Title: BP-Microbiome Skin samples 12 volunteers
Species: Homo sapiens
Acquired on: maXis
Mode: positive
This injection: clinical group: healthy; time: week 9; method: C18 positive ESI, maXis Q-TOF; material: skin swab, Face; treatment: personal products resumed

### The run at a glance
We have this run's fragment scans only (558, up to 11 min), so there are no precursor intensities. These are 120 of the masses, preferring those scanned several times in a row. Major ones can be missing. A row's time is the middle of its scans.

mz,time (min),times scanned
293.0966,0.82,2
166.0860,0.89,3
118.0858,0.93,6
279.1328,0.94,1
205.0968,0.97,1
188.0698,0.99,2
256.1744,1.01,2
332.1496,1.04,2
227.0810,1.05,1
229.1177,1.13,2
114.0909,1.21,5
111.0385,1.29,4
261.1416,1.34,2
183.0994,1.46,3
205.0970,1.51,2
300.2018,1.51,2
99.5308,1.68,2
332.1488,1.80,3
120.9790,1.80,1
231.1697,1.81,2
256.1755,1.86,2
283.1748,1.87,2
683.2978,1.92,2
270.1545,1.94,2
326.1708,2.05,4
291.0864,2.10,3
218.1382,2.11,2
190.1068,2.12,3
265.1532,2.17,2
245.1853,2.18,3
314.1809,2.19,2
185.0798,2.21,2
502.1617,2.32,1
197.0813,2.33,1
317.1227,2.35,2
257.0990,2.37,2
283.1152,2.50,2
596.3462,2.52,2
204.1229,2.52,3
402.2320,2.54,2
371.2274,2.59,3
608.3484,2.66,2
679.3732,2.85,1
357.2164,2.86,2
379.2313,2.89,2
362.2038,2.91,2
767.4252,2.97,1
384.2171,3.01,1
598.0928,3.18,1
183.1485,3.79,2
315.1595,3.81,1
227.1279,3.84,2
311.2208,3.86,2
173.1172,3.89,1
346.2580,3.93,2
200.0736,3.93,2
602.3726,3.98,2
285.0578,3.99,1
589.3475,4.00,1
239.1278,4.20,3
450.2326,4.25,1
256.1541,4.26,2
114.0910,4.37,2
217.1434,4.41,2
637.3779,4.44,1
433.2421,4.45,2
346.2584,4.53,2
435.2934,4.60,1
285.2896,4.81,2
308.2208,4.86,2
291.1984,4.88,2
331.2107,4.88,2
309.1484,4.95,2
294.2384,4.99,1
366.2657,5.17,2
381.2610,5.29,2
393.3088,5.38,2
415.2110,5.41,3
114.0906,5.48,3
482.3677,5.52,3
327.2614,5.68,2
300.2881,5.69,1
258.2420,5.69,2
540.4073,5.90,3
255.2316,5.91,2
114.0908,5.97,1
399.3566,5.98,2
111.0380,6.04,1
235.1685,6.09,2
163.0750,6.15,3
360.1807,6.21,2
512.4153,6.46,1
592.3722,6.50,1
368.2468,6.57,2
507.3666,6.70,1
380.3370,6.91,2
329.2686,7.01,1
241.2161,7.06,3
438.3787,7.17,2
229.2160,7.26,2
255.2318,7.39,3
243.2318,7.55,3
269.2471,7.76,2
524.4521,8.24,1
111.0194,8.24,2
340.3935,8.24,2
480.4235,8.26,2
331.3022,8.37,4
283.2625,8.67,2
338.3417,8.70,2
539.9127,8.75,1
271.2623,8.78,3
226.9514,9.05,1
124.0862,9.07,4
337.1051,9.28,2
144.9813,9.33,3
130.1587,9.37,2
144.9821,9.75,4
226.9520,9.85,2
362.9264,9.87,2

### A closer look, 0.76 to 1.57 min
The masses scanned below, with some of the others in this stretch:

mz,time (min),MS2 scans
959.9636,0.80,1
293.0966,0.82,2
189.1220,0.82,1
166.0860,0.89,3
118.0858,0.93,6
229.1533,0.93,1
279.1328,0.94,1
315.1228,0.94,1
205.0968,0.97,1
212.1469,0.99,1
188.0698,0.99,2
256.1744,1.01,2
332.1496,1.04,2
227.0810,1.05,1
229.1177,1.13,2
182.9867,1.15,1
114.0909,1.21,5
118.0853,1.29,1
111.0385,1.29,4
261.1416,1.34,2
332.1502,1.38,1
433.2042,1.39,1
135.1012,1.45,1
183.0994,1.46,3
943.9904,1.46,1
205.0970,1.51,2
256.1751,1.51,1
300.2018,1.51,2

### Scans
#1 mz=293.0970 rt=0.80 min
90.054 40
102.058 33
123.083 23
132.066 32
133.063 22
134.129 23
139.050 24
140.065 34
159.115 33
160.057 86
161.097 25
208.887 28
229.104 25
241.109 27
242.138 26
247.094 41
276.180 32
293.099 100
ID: Tentative composition C10H17N2O8+.

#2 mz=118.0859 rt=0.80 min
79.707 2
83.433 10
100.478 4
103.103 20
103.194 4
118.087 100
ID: Tentative composition C5H12NO2+. A better scan would help confirm this.

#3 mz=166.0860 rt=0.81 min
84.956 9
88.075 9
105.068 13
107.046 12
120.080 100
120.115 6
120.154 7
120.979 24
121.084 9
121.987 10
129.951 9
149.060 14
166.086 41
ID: C9H12NO2+; most likely C9H11NO2 as [M+H]+. No structure assigned. A better scan would help confirm this.
Peak assignments: m/z 105.068 C8H9+ (CH3NO2 lost); m/z 120.080 C8H10N+ (CH2O2 lost); m/z 149.060 C9H9O2+ (NH3 lost); m/z 166.086 C9H12NO2+ precursor
Chance of each structure: Cinnamic acid, O=C(O)C=Cc1ccccc1 as [M+NH4]+ (0.14); Phenylalanine, NC(Cc1ccccc1)C(=O)O as [M+H]+ (0.08); other (0.78)

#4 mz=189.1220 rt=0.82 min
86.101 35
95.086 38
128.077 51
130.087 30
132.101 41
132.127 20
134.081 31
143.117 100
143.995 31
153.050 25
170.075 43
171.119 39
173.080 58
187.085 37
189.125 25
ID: Composition C8H17N2O3+; not identified further. A better scan would help confirm this. Much of the strong signal is not assigned to this ion.

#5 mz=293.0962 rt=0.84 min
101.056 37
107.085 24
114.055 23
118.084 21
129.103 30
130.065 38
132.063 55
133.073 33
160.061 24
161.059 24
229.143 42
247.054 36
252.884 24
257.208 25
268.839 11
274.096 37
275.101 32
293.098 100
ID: Composition C10H17N2O8+; not identified further. A better scan would help confirm this.

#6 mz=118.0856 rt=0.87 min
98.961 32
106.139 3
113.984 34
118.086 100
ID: Tentative composition C5H12NO2+.

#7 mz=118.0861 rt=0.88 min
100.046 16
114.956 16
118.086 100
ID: Tentative composition C5H12NO2+. A better scan would help confirm this.

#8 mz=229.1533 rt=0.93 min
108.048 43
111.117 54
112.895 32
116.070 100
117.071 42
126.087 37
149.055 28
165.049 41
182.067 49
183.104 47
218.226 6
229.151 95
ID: Small ions: 116.070 C5H10NO2+, 111.117 C8H15+.

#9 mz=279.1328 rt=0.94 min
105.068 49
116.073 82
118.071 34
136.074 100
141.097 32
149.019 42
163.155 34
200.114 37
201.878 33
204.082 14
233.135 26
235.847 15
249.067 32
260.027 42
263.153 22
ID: Tentative composition C14H19N2O4+. The call may need more than this one scan. Much of the strong signal is not assigned to this ion.

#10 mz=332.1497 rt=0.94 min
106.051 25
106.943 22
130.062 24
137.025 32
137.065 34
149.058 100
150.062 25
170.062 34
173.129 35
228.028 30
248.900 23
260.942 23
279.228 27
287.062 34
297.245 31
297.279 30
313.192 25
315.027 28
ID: Tentative composition C18H22NO5+. A better scan would help confirm this. Much of the strong signal is not assigned to this ion.

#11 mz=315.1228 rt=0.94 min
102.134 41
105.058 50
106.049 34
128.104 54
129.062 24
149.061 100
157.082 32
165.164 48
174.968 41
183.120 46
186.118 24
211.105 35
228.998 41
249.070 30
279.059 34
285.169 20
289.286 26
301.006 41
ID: Small ions: 106.049 C3H8NO3+.

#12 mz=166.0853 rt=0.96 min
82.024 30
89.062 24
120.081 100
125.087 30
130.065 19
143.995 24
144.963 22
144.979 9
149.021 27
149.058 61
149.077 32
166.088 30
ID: Tentatively Phenylalanine, NC(Cc1ccccc1)C(=O)O (C9H11NO2, [M+H]+).

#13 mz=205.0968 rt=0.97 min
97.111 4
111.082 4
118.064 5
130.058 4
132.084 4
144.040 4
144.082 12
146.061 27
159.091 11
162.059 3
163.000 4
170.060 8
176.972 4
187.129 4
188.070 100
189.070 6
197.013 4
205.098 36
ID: Tentatively Tryptophan, NC(Cc1c[nH]c2ccccc12)C(=O)O (C11H12N2O2, [M+H]+). Class: Indoles and derivatives. A better scan would help confirm this.
Peak assignments: m/z 118.064 C8H8N+ (C3H5NO2 lost); m/z 144.082 C10H10N+ (CH3NO2 lost); m/z 159.091 C10H11N2+ (CH2O2 lost); m/z 170.060 C11H8NO+ (H2O + NH3 lost); m/z 188.070 C11H10NO2+ (NH3 lost); m/z 205.098 C11H13N2O2+ precursor
Chance of each structure for C11H12N2O2 [M+H]+: Tryptophan, NC(Cc1c[nH]c2ccccc12)C(=O)O (0.60); 2-(1H-indol-3-ylmethylamino)acetic acid, O=C(O)CNCc1c[nH]c2ccccc12 (0.16); other (0.24)

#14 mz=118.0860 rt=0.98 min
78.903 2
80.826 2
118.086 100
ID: Tentative composition C5H12NO2+. A better scan would help confirm this.

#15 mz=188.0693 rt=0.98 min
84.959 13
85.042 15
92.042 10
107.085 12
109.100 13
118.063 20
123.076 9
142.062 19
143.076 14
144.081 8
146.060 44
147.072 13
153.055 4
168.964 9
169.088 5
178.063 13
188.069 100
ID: Appears at about the same time as scan 13, and together they fit one molecule, C11H12N2O2, as [M+H]+ there and [M+H-NH3]+ here. That would make the ion C11H10NO2+.

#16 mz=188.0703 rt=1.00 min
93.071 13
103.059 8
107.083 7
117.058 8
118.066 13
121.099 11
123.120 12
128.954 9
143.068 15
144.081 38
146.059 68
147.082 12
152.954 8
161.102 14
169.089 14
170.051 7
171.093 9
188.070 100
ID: Elutes with scan 13, and together they fit one molecule, C11H12N2O2, as [M+H]+ there and [M+H-NH3]+ here. That would make the ion C11H10NO2+.

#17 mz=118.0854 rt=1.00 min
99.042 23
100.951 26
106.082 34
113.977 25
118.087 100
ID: Tentative composition C5H12NO2+. A better scan would help confirm this.

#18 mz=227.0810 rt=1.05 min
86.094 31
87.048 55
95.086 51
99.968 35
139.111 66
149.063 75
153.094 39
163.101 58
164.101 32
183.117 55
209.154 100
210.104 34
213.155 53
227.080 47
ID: Tentative composition C11H12N2NaO2+. This ion alone may not settle the call. Much of the strong signal is not assigned to this ion.

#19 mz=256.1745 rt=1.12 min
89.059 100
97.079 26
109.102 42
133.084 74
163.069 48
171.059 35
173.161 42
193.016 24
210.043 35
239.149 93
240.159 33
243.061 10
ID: [M+NH4]+ of C10H22O6, probably pentaethylene glycol, OCCOCCOCCOCCOCCO. A better scan would help confirm this.
Peak assignments: m/z 89.059 C4H9O2+ (*CCOCCO); m/z 109.102 C8H13+; m/z 133.084 C6H13O3+ (*CCOCCOCCO); m/z 239.149 C10H23O6+ (NH3 lost)
Chance of each structure for C10H22O6 [M+NH4]+: pentaethylene glycol, OCCOCCOCCOCCOCCO (0.84); other (0.16)

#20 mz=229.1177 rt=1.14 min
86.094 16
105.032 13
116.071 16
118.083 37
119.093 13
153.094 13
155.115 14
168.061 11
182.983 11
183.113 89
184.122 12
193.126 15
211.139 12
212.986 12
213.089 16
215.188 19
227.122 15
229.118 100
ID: Tentatively Pyroglutamylvaline, CC(C)C(NC(=O)C1CCC(=O)N1)C(=O)O or a related isomer (C10H16N2O4, [M+H]+).

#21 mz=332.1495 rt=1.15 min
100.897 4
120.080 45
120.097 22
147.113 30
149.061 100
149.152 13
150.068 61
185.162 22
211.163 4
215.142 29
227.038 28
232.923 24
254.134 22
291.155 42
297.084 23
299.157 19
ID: Tentative composition C18H22NO5+. Much of the strong signal is not assigned to this ion.

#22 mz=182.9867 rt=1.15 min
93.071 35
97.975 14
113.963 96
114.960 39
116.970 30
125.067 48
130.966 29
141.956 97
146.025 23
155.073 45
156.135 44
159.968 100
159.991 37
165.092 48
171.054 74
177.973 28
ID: Likely inorganic or metal-containing ion. A better scan would help confirm this.

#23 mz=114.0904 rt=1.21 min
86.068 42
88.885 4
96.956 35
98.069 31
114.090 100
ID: Tentative composition C6H12NO+. A better scan would help confirm this.

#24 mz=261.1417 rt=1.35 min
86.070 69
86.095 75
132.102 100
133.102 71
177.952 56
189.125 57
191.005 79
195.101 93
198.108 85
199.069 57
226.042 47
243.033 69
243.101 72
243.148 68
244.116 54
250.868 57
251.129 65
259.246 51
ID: Mass differences fit NH3 to 244.116. Small ions: 86.095 C5H12N+.

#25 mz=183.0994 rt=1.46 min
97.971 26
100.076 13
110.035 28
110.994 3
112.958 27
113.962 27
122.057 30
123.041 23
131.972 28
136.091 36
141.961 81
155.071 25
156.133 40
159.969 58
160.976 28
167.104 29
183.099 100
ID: Likely inorganic or metal-containing ion. A better scan would help confirm this.

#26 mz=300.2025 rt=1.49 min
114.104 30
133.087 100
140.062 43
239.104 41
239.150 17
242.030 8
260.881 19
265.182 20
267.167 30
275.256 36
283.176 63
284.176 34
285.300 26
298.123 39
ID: Tentative composition C12H30NO7+. A better scan would help confirm this.

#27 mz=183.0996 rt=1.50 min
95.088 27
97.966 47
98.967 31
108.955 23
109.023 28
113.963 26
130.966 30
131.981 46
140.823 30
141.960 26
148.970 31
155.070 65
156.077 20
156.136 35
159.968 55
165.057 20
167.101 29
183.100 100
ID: Likely inorganic or metal-containing ion. A better scan would help confirm this.

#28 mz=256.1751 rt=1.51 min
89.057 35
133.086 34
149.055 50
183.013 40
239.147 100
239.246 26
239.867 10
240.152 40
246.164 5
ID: Composition C10H26NO6+; not identified further. A better scan would help confirm this. Much of the strong signal is not assigned to this ion.

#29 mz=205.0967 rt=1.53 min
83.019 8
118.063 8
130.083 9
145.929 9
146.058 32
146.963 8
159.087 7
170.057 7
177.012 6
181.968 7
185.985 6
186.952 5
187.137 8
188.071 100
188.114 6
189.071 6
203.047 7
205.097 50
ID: C11H13N2O2+; most likely C11H12N2O2 as [M+H]+. No structure assigned.
Peak assignments: m/z 188.071 C11H10NO2+ (NH3 lost); m/z 205.097 C11H13N2O2+ precursor
Chance of each structure for C11H12N2O2 [M+H]+: 2-(1H-indol-3-ylmethylamino)acetic acid, O=C(O)CNCc1c[nH]c2ccccc12 (0.18); Tryptophan, NC(Cc1c[nH]c2ccccc12)C(=O)O (0.10); other (0.72)

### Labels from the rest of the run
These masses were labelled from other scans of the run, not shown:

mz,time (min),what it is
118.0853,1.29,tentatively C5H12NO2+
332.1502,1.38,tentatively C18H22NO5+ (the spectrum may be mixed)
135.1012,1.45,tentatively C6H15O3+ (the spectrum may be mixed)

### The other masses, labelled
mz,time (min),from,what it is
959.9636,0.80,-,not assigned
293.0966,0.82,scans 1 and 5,tentatively C10H17N2O8+
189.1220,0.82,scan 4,probably C8H17N2O3+ (the spectrum may be mixed)
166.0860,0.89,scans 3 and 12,"tentatively Phenylalanine, C9H11NO2 [M+H]+"
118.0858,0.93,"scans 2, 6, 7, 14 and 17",tentatively C5H12NO2+
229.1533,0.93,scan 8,not assigned
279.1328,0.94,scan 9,tentatively C14H19N2O4+ (the spectrum may be mixed)
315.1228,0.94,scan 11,not assigned
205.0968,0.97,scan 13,"tentatively Tryptophan, C11H12N2O2 [M+H]+"
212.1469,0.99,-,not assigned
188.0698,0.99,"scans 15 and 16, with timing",probably [M+H-NH3]+ of the molecule that gives 205.0968 (tentatively Tryptophan)
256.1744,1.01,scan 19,"likely pentaethylene glycol, C10H22O6 [M+NH4]+, usually a lab contaminant"
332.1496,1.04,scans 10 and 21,tentatively C18H22NO5+ (the spectrum may be mixed)
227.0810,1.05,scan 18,tentatively C11H12N2NaO2+ (the spectrum may be mixed)
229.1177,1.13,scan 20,"tentatively Pyroglutamylvaline or an isomer, C10H16N2O4 [M+H]+"
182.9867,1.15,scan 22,probably an inorganic or metal-containing ion
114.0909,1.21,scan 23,tentatively C6H12NO+
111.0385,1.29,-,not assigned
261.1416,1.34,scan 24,not assigned
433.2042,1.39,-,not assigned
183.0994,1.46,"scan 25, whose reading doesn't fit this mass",not assigned
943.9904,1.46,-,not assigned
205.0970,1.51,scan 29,probably C11H12N2O2 [M+H]+
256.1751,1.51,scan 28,probably C10H26NO6+ (the spectrum may be mixed)
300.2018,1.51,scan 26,tentatively C12H30NO7+

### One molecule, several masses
- At 0.97 min, 2 masses probably come from one molecule, tentatively Tryptophan (C11H12N2O2): 205.0968 [M+H]+ and 188.0698 [M+H-NH3]+.